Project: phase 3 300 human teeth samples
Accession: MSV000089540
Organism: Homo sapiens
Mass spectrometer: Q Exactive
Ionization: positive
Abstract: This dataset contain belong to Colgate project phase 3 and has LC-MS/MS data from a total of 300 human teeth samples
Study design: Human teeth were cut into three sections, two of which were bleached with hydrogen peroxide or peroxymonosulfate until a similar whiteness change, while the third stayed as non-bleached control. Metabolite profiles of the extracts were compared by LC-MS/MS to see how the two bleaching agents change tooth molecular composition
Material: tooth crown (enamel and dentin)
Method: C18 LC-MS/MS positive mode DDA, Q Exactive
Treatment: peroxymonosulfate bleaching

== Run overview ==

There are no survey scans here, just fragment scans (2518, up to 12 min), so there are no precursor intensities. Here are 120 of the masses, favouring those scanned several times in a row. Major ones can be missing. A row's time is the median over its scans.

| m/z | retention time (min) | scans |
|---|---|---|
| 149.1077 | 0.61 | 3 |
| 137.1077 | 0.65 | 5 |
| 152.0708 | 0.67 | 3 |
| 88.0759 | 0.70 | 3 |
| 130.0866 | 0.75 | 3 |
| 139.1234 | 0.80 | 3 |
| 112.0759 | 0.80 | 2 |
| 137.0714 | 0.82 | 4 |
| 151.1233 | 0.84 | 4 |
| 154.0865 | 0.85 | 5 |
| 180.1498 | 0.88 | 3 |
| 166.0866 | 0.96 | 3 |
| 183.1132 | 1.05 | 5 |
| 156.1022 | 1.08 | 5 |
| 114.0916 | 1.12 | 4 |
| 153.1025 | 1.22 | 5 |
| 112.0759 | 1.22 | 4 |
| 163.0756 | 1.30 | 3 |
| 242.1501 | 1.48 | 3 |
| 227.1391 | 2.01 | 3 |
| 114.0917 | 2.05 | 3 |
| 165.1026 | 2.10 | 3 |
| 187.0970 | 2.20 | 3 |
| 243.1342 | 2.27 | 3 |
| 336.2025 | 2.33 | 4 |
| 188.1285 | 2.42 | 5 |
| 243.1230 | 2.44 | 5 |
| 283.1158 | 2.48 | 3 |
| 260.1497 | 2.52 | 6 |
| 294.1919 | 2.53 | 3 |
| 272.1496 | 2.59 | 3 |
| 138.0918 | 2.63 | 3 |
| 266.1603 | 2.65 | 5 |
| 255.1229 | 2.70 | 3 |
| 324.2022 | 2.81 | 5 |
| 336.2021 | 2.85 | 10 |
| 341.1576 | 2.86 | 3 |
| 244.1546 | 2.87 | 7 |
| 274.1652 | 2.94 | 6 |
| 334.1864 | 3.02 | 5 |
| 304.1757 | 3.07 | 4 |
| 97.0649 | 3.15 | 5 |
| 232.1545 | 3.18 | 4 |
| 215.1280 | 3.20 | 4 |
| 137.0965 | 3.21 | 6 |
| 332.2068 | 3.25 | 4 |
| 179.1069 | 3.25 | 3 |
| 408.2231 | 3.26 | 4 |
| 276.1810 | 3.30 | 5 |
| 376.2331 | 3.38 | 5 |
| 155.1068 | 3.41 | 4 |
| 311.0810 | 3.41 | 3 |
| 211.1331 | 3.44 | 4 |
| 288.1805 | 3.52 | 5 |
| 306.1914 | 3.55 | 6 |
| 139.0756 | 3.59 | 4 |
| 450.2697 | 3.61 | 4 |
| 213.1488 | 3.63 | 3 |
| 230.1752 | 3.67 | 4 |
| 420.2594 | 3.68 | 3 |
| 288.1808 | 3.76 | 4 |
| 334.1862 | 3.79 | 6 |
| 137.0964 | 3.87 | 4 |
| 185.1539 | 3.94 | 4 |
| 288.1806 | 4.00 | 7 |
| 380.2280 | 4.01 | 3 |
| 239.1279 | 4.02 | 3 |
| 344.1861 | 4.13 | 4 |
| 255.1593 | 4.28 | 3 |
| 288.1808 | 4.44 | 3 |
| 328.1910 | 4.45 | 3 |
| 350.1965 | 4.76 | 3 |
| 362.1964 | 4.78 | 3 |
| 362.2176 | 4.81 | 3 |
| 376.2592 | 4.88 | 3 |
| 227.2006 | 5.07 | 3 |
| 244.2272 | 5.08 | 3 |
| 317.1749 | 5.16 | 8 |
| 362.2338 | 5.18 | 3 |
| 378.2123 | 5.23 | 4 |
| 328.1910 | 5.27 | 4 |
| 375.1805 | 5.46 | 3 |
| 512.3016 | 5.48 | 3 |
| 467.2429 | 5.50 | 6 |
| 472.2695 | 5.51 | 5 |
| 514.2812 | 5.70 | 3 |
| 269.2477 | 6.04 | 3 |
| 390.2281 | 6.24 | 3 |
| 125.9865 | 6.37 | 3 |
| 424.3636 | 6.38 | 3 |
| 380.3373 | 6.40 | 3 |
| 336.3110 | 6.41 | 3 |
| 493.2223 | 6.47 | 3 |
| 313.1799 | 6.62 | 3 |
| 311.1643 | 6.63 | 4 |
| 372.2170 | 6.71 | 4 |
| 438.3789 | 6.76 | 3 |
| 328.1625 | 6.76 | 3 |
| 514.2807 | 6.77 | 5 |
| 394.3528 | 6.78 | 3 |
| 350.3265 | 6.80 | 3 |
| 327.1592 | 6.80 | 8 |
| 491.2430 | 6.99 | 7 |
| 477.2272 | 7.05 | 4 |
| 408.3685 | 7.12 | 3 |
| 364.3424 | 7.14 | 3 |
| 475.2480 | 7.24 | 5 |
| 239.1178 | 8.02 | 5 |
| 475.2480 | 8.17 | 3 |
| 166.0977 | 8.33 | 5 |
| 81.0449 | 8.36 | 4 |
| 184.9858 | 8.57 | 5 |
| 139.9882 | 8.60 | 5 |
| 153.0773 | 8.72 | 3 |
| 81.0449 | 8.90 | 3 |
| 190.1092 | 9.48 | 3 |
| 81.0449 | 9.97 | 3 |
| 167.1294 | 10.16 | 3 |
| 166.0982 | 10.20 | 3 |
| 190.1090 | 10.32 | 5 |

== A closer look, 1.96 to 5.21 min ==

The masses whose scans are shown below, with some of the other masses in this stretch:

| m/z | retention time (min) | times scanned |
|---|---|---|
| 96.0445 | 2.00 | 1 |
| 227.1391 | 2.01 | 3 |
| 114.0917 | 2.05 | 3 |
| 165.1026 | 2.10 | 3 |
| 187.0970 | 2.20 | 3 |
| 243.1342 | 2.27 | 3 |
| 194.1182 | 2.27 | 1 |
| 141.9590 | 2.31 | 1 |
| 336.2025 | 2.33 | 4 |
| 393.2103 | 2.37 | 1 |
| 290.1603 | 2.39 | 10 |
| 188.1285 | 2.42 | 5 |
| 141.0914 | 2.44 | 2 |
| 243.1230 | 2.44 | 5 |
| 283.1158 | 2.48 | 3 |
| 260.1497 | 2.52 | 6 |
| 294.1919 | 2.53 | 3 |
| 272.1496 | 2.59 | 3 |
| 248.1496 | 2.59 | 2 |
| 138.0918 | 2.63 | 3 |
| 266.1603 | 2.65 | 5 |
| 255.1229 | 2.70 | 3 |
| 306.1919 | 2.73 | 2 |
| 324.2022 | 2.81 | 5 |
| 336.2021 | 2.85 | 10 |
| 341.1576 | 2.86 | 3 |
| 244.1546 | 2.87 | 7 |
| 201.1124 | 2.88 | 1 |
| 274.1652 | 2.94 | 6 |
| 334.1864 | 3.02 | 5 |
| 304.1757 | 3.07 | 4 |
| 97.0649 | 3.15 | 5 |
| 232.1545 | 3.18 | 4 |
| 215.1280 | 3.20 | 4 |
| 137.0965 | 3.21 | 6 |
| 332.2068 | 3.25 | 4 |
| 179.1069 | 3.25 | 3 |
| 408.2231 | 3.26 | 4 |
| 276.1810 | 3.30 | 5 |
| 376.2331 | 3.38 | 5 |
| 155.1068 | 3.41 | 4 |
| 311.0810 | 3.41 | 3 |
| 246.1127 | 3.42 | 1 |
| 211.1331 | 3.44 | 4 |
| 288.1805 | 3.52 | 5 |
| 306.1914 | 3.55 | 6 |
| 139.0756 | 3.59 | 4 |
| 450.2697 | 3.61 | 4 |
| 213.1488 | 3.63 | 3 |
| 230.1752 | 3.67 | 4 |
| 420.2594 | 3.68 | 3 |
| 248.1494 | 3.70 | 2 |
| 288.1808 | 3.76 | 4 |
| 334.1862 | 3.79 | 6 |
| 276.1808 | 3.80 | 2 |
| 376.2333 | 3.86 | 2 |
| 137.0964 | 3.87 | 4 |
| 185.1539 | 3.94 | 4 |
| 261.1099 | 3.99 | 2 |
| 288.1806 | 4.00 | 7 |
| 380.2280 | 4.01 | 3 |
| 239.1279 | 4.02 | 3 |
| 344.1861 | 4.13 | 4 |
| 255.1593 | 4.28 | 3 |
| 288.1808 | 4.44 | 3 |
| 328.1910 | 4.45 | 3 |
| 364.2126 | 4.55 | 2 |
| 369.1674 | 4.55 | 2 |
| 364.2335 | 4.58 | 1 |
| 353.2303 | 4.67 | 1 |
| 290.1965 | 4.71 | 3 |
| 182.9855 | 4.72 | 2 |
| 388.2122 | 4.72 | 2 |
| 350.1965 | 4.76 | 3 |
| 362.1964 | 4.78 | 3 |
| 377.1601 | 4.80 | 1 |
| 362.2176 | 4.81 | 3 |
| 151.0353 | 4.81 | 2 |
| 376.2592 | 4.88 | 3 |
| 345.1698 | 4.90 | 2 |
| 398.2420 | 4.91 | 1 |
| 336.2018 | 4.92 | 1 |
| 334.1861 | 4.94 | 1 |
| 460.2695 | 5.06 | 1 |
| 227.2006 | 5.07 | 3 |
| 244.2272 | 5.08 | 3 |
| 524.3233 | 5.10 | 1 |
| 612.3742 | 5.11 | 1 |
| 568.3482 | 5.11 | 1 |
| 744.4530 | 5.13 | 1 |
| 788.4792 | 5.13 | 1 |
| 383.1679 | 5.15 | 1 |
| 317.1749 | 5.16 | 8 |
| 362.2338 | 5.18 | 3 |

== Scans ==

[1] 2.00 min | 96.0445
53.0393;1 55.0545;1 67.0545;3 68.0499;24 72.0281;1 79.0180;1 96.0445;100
C5H6NO+; most likely C5H5NO as [M+H]+. No structure assigned.
Structure candidates for C5H5NO [M+H]+, most likely first: 3-methylidene-1H-pyrrol-2-one, C=C1C=CNC1=O 0.12; none of these 0.88
Peak formulas, by exact mass: 96.0445 precursor; 68.0499 C4H6N+ (CO lost); 53.0393 C4H5+ (HNCO lost)

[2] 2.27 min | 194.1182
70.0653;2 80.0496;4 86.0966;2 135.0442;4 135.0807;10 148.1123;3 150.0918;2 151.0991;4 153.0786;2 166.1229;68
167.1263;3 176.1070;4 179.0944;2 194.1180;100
C11H16NO2+; most likely C11H15NO2 as [M+H]+. No structure assigned.
Peak formulas, by exact mass: 194.1180 precursor; 176.1070 C11H14NO+ (H2O lost); 166.1229 C10H16NO+ (CO lost); 148.1123 C10H14N+ (CH2O2 lost); 135.0807 C9H11O+ (C2H5NO lost); 135.0442 C8H7O2+ (C3H9N lost); 80.0496 C5H6N+

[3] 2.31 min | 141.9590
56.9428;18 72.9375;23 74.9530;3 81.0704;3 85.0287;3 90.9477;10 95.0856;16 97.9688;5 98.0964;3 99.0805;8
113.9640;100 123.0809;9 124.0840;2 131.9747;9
Reads as iron adduct ion (FeC3H4NO2+).

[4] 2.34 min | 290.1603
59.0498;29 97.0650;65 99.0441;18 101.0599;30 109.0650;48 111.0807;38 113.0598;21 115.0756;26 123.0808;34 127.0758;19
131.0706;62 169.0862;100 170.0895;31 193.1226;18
C13H24NO6+; most likely C13H20O6 as [M+NH4]+. No structure assigned.
Peak formulas, by exact mass: 193.1226 C12H17O2+; 169.0862 C9H13O3+; 131.0706 C6H11O3+; 127.0758 C7H11O2+; 115.0756 C6H11O2+; 113.0598 C6H9O2+; 111.0807 C7H11O+; 109.0650 C7H9O+; 101.0599 C5H9O2+; 99.0441 C5H7O2+; 97.0650 C6H9O+; 59.0498 C3H7O+

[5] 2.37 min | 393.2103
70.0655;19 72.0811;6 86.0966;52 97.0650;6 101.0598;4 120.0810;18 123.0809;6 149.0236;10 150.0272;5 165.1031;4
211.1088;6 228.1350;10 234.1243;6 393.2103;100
Low-mass fragments fit 165.1031 C9H13N2O+, 120.0810 C8H10N+, 101.0598 C5H9O2+, 97.0650 C6H9O+, 86.0966 C5H12N+, 72.0811 C4H10N+, 70.0655 C4H8N+. Commonly read as 120.0810 (phenylalanine immonium), 86.0966 (leucine or isoleucine immonium), 70.0655 (proline immonium), though other structures fit. Ranked ion formulas (unconfirmed): C14H29N6O7+ 0.15.

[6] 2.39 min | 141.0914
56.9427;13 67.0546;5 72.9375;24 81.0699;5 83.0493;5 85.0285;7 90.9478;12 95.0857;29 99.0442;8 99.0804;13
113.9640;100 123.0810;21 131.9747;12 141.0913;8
C8H13O2+; most likely C8H12O2 as [M+H]+. No structure assigned. Some main peaks are unassigned, so the spectrum may be mixed.

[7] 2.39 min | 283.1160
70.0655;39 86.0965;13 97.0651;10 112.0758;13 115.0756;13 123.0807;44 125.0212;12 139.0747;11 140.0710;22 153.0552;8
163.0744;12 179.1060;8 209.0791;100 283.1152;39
Low-mass fragments fit 140.0710 C7H10NO2+, 115.0756 C6H11O2+, 112.0758 C6H10NO+, 97.0651 C6H9O+, 86.0965 C5H12N+, 70.0655 C4H8N+. Commonly read as 70.0655 (proline immonium), though other structures fit.

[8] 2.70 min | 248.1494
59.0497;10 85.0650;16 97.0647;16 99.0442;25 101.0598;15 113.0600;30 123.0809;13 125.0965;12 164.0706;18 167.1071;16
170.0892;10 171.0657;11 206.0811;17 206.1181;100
C11H22NO5+; most likely C11H18O5 as [M+NH4]+. No structure assigned.
Peak formulas, by exact mass: 171.0657 C8H11O4+; 167.1071 C10H15O2+; 164.0706 C9H10NO2+; 125.0965 C8H13O+; 113.0600 C6H9O2+; 101.0598 C5H9O2+; 99.0442 C5H7O2+; 97.0647 C6H9O+; 85.0650 C5H9O+; 59.0497 C3H7O+

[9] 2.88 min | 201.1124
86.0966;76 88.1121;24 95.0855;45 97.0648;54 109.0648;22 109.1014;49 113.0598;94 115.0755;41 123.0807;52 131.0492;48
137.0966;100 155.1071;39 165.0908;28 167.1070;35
Losses from the precursor: 2 H2O to 165.0908, CH2O2 to 155.1071, CH2O2 + H2O to 137.0966. Low-mass fragments fit 155.1071 C9H15O2+, 137.0966 C9H13O+, 115.0755 C6H11O2+, 113.0598 C6H9O2+, 109.1014 C8H13+, 109.0648 C7H9O+, 97.0648 C6H9O+, 95.0855 C7H11+.

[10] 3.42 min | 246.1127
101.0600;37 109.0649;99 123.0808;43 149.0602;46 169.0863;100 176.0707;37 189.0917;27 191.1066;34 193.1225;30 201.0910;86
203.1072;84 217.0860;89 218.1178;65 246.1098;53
Losses from the precursor: CO to 218.1178, HNCO to 203.1072, CH3NO to 201.0910. Ranked ion formulas (unconfirmed): C14H16NO3+ 0.88. If C14H16NO3+: assigned product ions: 218.1178 C13H16NO2+, 217.0860 C13H13O3+, 203.1072 C13H15O2+, 201.0910 C13H13O2+, 191.1066 C12H15O2+, 189.0917 C12H13O2+, 176.0707 C10H10NO2+, 169.0863 C9H13O3+, 149.0602 C9H9O2+, 109.0649 C7H9O+, 101.0600 C5H9O2+.

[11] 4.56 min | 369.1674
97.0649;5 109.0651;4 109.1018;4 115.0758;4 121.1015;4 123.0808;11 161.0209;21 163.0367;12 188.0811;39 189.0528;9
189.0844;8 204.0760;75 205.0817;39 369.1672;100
C20H26NaO5+; most likely C20H26O5 as [M+Na]+. No structure assigned.
Peak formulas, by exact mass: 369.1672 precursor; 204.0760 C10H13NaO3+•; 189.0528 C9H10NaO3+; 188.0811 C10H13NaO2+•; 163.0367 C7H8NaO3+; 161.0209 C7H6NaO3+; 121.1015 C9H13+; 115.0758 C6H11O2+; 109.1018 C8H13+; 109.0651 C7H9O+; 97.0649 C6H9O+

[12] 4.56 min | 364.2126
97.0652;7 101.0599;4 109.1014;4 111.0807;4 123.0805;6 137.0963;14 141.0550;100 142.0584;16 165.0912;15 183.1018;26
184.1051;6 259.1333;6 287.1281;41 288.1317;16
Elutes with scan 11, and together they fit one molecule, C20H26O5, as [M+Na]+ there and [M+NH4]+ here. So this ion is probably C20H30NO5+.
Peak formulas, by exact mass: 287.1281 C17H19O4+; 259.1333 C16H19O3+; 183.1018 C10H15O3+; 165.0912 C10H13O2+; 141.0550 C7H9O3+; 137.0963 C9H13O+; 111.0807 C7H11O+; 101.0599 C5H9O2+; 97.0652 C6H9O+

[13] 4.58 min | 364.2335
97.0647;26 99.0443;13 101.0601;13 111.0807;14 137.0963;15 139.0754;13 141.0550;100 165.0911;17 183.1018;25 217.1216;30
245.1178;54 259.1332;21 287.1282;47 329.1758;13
Ion formula probably C17H34NO7+.
Peak formulas, by exact mass: 183.1018 C10H15O3+; 165.0911 C10H13O2+; 141.0550 C7H9O3+; 139.0754 C8H11O2+; 137.0963 C9H13O+; 111.0807 C7H11O+; 101.0601 C5H9O2+; 99.0443 C5H7O2+; 97.0647 C6H9O+

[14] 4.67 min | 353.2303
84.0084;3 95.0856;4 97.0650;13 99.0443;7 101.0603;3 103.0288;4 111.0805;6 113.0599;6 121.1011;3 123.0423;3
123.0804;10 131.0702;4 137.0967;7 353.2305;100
Low-mass fragments fit 137.0967 C9H13O+, 131.0702 C6H11O3+, 121.1011 C9H13+, 113.0599 C6H9O2+, 111.0805 C7H11O+, 101.0603 C5H9O2+, 99.0443 C5H7O2+, 97.0650 C6H9O+, 95.0856 C7H11+, 84.0084 C3H2NO2+. Ranked ion formulas (unconfirmed): C18H34NaO5+ 0.13.

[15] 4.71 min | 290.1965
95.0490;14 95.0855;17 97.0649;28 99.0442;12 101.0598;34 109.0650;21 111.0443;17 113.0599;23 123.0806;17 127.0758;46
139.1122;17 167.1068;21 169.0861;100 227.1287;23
C14H28NO5+; most likely C14H24O5 as [M+NH4]+. No structure assigned.
Peak formulas, by exact mass: 227.1287 C12H19O4+; 139.1122 C9H15O+; 127.0758 C7H11O2+; 113.0599 C6H9O2+; 111.0443 C6H7O2+; 109.0650 C7H9O+; 101.0598 C5H9O2+; 99.0442 C5H7O2+; 97.0649 C6H9O+; 95.0855 C7H11+; 95.0490 C6H7O+

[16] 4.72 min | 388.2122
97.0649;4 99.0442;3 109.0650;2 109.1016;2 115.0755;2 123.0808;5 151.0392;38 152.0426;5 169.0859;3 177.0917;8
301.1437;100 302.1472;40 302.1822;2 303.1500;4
Ion formula probably C22H30NO5+.
Peak formulas, by exact mass: 301.1437 C18H21O4+ (C4H9NO lost); 177.0917 C11H13O2+; 151.0392 C8H7O3+; 97.0649 C6H9O+

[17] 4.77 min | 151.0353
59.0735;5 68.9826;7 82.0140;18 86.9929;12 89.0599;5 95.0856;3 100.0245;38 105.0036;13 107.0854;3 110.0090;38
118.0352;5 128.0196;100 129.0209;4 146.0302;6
Reads as magnesium adduct ion (MgC5H7N2O2+).

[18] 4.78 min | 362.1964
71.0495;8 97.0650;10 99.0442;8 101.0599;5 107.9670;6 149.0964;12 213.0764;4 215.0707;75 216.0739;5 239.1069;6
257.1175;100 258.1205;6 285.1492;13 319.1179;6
C20H28NO5+; most likely C20H24O5 as [M+NH4]+. No structure assigned.
Structure candidates for C20H24O5 [M+NH4]+, most likely first: CC(C)=CCC(OC(=O)C(C)C)c1coc(-c2cc(O)ccc2O)c1 0.10; none of these 0.90
Peak formulas, by exact mass: 285.1492 C18H21O3+ (C2H7NO2 lost); 257.1175 C16H17O3+; 215.0707 C13H11O3+; 149.0964 C10H13O+; 101.0599 C5H9O2+; 99.0442 C5H7O2+; 97.0650 C6H9O+; 71.0495 C4H7O+

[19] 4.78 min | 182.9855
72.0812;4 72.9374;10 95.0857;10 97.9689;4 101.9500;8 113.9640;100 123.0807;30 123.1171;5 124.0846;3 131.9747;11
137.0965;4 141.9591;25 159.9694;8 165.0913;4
Likely inorganic or metal-containing ion.

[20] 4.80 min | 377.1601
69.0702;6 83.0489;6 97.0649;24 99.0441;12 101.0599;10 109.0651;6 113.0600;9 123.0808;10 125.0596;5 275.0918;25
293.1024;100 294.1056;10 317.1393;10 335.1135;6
[M+H]+ of C20H24O7; a weak lead is Budlein A isolvalerate, C=C1C(=O)OC2C=C(CO)C3=CC(=O)C(C)(CC(OC(=O)CC(C)C)C12)O3 or something close to it.
Structure candidates for C20H24O7 [M+H]+, most likely first: Budlein A isolvalerate, C=C1C(=O)OC2C=C(CO)C3=CC(=O)C(C)(CC(OC(=O)CC(C)C)C12)O3 0.17; none of these 0.83
Peak formulas, by exact mass: 335.1135 C17H19O7+ (C3H6 lost); 317.1393 C18H21O5+ (C2H4O2 lost); 293.1024 C15H17O6+ (C5H8O lost); 275.0918 C15H15O5+; 125.0596 C7H9O2+; 113.0600 C6H9O2+; 109.0651 C7H9O+; 101.0599 C5H9O2+; 99.0441 C5H7O2+; 97.0649 C6H9O+; 83.0489 C5H7O+; 69.0702 C5H9+

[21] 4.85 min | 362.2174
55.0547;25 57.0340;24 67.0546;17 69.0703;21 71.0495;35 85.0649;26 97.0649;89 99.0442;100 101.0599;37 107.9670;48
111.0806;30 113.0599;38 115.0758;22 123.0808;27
Ion formula probably C17H32NO7+.
Peak formulas, by exact mass: 115.0758 C6H11O2+; 113.0599 C6H9O2+; 111.0806 C7H11O+; 101.0599 C5H9O2+; 99.0442 C5H7O2+; 97.0649 C6H9O+; 85.0649 C5H9O+; 71.0495 C4H7O+; 69.0703 C5H9+; 67.0546 C5H7+; 57.0340 C3H5O+; 55.0547 C4H7+

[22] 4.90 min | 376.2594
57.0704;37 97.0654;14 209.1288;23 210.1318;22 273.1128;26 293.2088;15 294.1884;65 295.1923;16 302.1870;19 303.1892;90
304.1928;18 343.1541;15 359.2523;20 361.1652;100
Composition C21H34N3O3+; not identified further. This scan alone may not settle the call. Some main peaks are unassigned, so the spectrum may be mixed.

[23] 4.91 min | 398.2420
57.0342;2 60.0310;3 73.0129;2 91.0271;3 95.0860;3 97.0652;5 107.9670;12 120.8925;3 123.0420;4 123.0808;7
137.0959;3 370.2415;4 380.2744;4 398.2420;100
Composition C21H33N3NaO3+; not identified further. Another ion of the same compound would help confirm this.
Peak formulas, by exact mass: 398.2420 precursor; 137.0959 C9H13O+; 123.0420 C5H8NaO2+; 97.0652 C6H9O+; 95.0860 C7H11+; 91.0271 C3H4N2Na+; 57.0342 C3H5O+

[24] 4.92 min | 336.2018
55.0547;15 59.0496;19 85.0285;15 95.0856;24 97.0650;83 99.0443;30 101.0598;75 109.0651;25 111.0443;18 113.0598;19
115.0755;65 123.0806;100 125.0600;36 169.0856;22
C15H30NO7+; most likely C15H26O7 as [M+NH4]+. No structure assigned.
Peak formulas, by exact mass: 169.0856 C9H13O3+; 125.0600 C7H9O2+; 115.0755 C6H11O2+; 113.0598 C6H9O2+; 111.0443 C6H7O2+; 109.0651 C7H9O+; 101.0598 C5H9O2+; 99.0443 C5H7O2+; 97.0650 C6H9O+; 95.0856 C7H11+; 85.0285 C4H5O2+; 59.0496 C3H7O+; 55.0547 C4H7+

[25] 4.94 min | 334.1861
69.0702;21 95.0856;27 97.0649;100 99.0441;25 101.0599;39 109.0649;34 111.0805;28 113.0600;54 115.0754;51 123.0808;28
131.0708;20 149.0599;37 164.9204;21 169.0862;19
C15H28NO7+; most likely C15H24O7 as [M+NH4]+. No structure assigned.
Structure candidates for C15H24O7 [M+NH4]+, most likely first: CC1(C)OCC(C2OC(C)(C)OC2C2OC(C)(C)OC2=O)O1 0.11; none of these 0.89
Peak formulas, by exact mass: 169.0862 C9H13O3+; 149.0599 C9H9O2+; 131.0708 C6H11O3+; 115.0754 C6H11O2+; 113.0600 C6H9O2+; 111.0805 C7H11O+; 109.0649 C7H9O+; 101.0599 C5H9O2+; 99.0441 C5H7O2+; 97.0649 C6H9O+; 95.0856 C7H11+; 69.0702 C5H9+

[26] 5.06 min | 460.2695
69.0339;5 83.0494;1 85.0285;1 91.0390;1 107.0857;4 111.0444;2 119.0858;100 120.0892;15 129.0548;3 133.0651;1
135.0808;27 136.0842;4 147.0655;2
Low-mass fragments fit 135.0808 C9H11O+, 119.0858 C9H11+. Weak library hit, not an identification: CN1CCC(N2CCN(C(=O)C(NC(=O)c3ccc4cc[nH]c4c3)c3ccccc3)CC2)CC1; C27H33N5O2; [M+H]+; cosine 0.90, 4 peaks.

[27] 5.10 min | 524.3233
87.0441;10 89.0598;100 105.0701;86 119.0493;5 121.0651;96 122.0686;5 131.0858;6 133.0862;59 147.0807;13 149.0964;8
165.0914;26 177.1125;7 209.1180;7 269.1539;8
Ion formula probably C28H46NO8+.
Peak formulas, by exact mass: 269.1539 C18H21O2+; 209.1180 C12H17O3+; 165.0914 C10H13O2+; 149.0964 C10H13O+; 147.0807 C10H11O+; 131.0858 C10H11+; 121.0651 C8H9O+; 119.0493 C8H7O+; 105.0701 C8H9+; 87.0441 C4H7O2+

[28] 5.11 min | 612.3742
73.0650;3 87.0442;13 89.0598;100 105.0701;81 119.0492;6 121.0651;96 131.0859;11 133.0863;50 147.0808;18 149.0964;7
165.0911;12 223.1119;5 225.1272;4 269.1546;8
C32H54NO10+; most likely C32H50O10 as [M+NH4]+. No structure assigned.
Structure candidates for C32H50O10 [M+NH4]+, most likely first: CC(c1ccccc1)c1ccc(OCCOCCOCCOCCOCCOCCOCCOCCOCCO)cc1 (in silico) 0.09; OCCOCCOCCOCCOCCOCCOCCOCCOCCOc1ccccc1CCc1ccccc1 (in silico) 0.03; none of these 0.88
Peak formulas, by exact mass: 269.1546 C18H21O2+; 223.1119 C16H15O+; 165.0911 C10H13O2+; 149.0964 C10H13O+; 147.0808 C10H11O+; 133.0863 C6H13O3+; 131.0859 C10H11+; 121.0651 C8H9O+; 119.0492 C8H7O+; 105.0701 C8H9+; 89.0598 C4H9O2+; 87.0442 C4H7O2+

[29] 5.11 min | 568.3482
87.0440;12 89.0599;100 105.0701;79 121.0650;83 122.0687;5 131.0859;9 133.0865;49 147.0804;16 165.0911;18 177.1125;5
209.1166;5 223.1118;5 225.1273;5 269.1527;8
C30H50NO9+; most likely C30H46O9 as [M+NH4]+. No structure assigned.
Structure candidates for C30H46O9 [M+NH4]+, most likely first: CC(c1ccccc1)c1ccc(OCCOCCOCCOCCOCCOCCOCCOCCO)cc1 (in silico) 0.10; none of these 0.90
Peak formulas, by exact mass: 225.1273 C16H17O+; 223.1118 C16H15O+; 177.1125 C8H17O4+; 165.0911 C10H13O2+; 147.0804 C10H11O+; 133.0865 C6H13O3+; 131.0859 C10H11+; 121.0650 C8H9O+; 105.0701 C8H9+; 89.0599 C4H9O2+; 87.0440 C4H7O2+

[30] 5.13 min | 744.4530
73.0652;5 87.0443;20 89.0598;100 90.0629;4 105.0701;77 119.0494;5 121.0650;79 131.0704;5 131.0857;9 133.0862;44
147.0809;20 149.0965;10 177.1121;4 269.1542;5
C38H66NO13+; most likely C38H62O13 as [M+NH4]+. No structure assigned.
Peak formulas, by exact mass: 269.1542 C18H21O2+; 177.1121 C8H17O4+; 149.0965 C10H13O+; 147.0809 C10H11O+; 133.0862 C6H13O3+; 131.0857 C10H11+; 131.0704 C6H11O3+; 121.0650 C8H9O+; 119.0494 C8H7O+; 105.0701 C8H9+; 89.0598 C4H9O2+; 87.0443 C4H7O2+; 73.0652 C4H9O+

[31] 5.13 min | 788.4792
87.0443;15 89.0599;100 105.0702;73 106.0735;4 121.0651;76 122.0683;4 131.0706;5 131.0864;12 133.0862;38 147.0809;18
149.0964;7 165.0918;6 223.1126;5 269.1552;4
C40H70NO14+; most likely C40H66O14 as [M+NH4]+. No structure assigned.
Peak formulas, by exact mass: 223.1126 C16H15O+; 165.0918 C10H13O2+; 149.0964 C10H13O+; 147.0809 C10H11O+; 133.0862 C6H13O3+; 131.0864 C10H11+; 131.0706 C6H11O3+; 121.0651 C8H9O+; 105.0702 C8H9+; 89.0599 C4H9O2+; 87.0443 C4H7O2+

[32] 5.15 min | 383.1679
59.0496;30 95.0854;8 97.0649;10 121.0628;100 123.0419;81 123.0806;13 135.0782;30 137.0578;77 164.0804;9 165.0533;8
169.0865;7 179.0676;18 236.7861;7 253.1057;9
C17H28NaO8+; most likely C17H28O8 as [M+Na]+. No structure assigned.
Peak formulas, by exact mass: 253.1057 C11H18NaO5+; 179.0676 C8H12NaO3+; 169.0865 C9H13O3+; 165.0533 C7H10NaO3+; 137.0578 C6H10NaO2+; 135.0782 C7H12NaO+; 123.0419 C5H8NaO2+; 121.0628 C6H10NaO+; 97.0649 C6H9O+; 95.0854 C7H11+; 59.0496 C3H7O+

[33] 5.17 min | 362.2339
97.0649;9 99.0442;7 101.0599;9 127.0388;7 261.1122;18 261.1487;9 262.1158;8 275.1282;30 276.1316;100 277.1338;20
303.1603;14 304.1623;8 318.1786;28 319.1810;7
Losses from the precursor: C3H9N to 303.1603. Low-mass fragments fit 127.0388 C6H7O3+, 101.0599 C5H9O2+, 99.0442 C5H7O2+, 97.0649 C6H9O+.

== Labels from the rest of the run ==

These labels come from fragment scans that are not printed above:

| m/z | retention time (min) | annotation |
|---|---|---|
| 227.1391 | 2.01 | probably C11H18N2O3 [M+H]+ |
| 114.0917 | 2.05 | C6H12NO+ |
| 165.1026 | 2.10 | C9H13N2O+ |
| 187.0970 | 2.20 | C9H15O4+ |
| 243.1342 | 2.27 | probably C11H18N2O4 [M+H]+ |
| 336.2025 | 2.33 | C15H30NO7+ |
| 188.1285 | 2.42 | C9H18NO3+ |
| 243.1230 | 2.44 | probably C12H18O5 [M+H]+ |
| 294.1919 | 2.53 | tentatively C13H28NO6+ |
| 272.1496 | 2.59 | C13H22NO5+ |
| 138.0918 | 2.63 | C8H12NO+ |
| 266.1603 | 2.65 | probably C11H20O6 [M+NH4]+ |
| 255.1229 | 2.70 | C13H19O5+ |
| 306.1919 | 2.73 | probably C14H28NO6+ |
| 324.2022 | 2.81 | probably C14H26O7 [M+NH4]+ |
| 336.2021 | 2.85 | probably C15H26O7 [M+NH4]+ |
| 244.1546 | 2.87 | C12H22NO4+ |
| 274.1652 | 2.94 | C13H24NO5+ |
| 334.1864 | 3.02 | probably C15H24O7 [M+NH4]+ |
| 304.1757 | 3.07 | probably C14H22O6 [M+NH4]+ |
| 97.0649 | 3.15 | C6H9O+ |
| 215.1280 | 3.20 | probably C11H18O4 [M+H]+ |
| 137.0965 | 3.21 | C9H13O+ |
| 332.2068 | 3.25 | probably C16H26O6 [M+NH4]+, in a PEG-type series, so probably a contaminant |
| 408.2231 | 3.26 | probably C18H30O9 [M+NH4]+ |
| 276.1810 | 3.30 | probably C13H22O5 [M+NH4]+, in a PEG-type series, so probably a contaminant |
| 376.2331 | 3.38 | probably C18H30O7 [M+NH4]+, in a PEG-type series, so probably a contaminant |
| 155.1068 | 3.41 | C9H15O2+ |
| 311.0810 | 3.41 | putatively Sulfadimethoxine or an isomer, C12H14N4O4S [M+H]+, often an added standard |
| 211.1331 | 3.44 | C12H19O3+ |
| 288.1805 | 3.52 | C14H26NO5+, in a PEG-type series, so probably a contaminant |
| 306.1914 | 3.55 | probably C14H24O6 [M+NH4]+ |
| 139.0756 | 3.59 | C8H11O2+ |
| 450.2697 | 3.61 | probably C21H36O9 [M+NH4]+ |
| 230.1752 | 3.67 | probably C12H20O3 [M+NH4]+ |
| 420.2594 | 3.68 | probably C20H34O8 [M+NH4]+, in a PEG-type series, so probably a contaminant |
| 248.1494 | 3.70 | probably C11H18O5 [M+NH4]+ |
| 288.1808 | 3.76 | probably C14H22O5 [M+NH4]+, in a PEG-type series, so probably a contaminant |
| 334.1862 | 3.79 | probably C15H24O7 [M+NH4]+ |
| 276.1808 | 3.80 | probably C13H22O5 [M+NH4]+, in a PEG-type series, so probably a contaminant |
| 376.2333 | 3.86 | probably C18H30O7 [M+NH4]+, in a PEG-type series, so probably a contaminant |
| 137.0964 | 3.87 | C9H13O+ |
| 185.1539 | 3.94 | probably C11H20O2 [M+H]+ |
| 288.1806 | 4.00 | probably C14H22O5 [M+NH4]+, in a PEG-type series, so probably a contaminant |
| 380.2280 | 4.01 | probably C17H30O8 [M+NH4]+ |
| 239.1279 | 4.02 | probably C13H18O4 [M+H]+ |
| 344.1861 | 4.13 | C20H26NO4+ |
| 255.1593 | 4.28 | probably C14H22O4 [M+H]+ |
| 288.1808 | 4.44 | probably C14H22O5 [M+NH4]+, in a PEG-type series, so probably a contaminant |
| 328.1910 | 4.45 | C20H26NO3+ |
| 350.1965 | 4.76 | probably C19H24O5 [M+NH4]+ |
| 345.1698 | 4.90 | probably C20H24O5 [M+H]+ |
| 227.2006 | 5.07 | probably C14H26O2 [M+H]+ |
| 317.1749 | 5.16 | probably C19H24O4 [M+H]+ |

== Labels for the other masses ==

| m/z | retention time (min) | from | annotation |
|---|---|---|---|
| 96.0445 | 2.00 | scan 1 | probably C5H5NO [M+H]+ |
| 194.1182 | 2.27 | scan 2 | probably C11H15NO2 [M+H]+ |
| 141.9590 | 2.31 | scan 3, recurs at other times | probably an iron adduct ion (perhaps background, or a peak's tail) |
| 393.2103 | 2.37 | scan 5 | not assigned |
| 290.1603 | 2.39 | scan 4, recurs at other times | probably C13H20O6 [M+NH4]+ (perhaps background, or a peak's tail) |
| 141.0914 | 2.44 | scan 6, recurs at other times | probably C8H12O2 [M+H]+ (the spectrum may be mixed) (perhaps background, or a peak's tail) |
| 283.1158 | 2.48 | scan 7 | not assigned |
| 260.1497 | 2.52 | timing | probably [M+NH4]+ of the molecule that gives 243.1230 (C12H18O5) |
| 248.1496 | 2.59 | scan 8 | probably C11H18O5 [M+NH4]+ |
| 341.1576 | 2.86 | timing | probably [M+Na]+ of the molecule that gives 336.2021 (C15H26O7) |
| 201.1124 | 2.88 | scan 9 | not assigned |
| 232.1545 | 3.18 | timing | probably [M+NH4]+ of the molecule that gives 215.1280 (C11H18O4) |
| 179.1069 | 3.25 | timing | probably [M+H-2H2O]+ of the molecule that gives 215.1280 (C11H18O4) |
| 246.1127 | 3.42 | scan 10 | not assigned |
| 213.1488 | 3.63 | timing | probably [M+H]+ of the molecule that gives 230.1752 (C12H20O3) |
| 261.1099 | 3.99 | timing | probably [M+Na]+ of the molecule that gives 239.1279 (C13H18O4) |
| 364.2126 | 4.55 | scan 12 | probably C20H26O5 [M+NH4]+ |
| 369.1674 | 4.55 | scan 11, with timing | probably [M+Na]+ of the molecule that gives 364.2126 (C20H26O5) |
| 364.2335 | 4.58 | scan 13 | tentatively C17H34NO7+ |
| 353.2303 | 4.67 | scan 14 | not assigned |
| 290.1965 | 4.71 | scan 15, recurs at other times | probably C14H24O5 [M+NH4]+ (perhaps background, or a peak's tail) |
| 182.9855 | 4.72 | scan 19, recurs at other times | probably an inorganic or metal-containing ion (perhaps background, or a peak's tail) |
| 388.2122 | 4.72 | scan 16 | tentatively C22H30NO5+ |
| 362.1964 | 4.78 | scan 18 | probably C20H24O5 [M+NH4]+ |
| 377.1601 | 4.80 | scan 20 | tentatively Budlein A isolvalerate or an isomer, C20H24O7 [M+H]+ |
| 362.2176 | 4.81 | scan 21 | tentatively C17H32NO7+ |
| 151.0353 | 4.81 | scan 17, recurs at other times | probably a magnesium adduct ion (perhaps background, or a peak's tail) |
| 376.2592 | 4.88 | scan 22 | probably C21H34N3O3+ (the spectrum may be mixed) |
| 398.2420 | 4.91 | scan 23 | probably C21H33N3NaO3+ |
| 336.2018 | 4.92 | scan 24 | probably C15H26O7 [M+NH4]+ |
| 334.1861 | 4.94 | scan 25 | probably C15H24O7 [M+NH4]+ |
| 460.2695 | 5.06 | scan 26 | not assigned |
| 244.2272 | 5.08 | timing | probably [M+NH4]+ of the molecule that gives 227.2006 (C14H26O2) |
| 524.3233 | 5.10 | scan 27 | tentatively C28H46NO8+, in a PEG-type series, so probably a contaminant |
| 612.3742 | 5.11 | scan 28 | probably C32H50O10 [M+NH4]+, in a PEG-type series, so probably a contaminant |
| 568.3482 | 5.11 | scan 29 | probably C30H46O9 [M+NH4]+, in a PEG-type series, so probably a contaminant |
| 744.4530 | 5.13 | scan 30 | probably C38H62O13 [M+NH4]+, in a PEG-type series, so probably a contaminant |
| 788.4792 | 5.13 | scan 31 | probably C40H66O14 [M+NH4]+, in a PEG-type series, so probably a contaminant |
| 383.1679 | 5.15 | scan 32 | probably C17H28O8 [M+Na]+ |
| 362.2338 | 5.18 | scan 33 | not assigned |

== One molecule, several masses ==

- At 2.44 min, 2 masses probably come from one molecule, C12H18O5: 243.1230 [M+H]+ and 260.1497 [M+NH4]+.
- At 2.85 min, 2 masses probably come from one molecule, C15H26O7: 336.2021 [M+NH4]+ and 341.1576 [M+Na]+.
- At 3.20 min, 3 masses probably come from one molecule, C11H18O4: 215.1280 [M+H]+, 232.1545 [M+NH4]+ and 179.1069 [M+H-2H2O]+.
- At 3.67 min, 2 masses probably come from one molecule, C12H20O3: 230.1752 [M+NH4]+ and 213.1488 [M+H]+.
- At 4.02 min, 2 masses probably come from one molecule, C13H18O4: 239.1279 [M+H]+ and 261.1099 [M+Na]+.
- At 4.55 min, 2 masses probably come from one molecule, C20H26O5: 364.2126 [M+NH4]+ and 369.1674 [M+Na]+.
- At 5.07 min, 2 masses probably come from one molecule, C14H26O2: 227.2006 [M+H]+ and 244.2272 [M+NH4]+.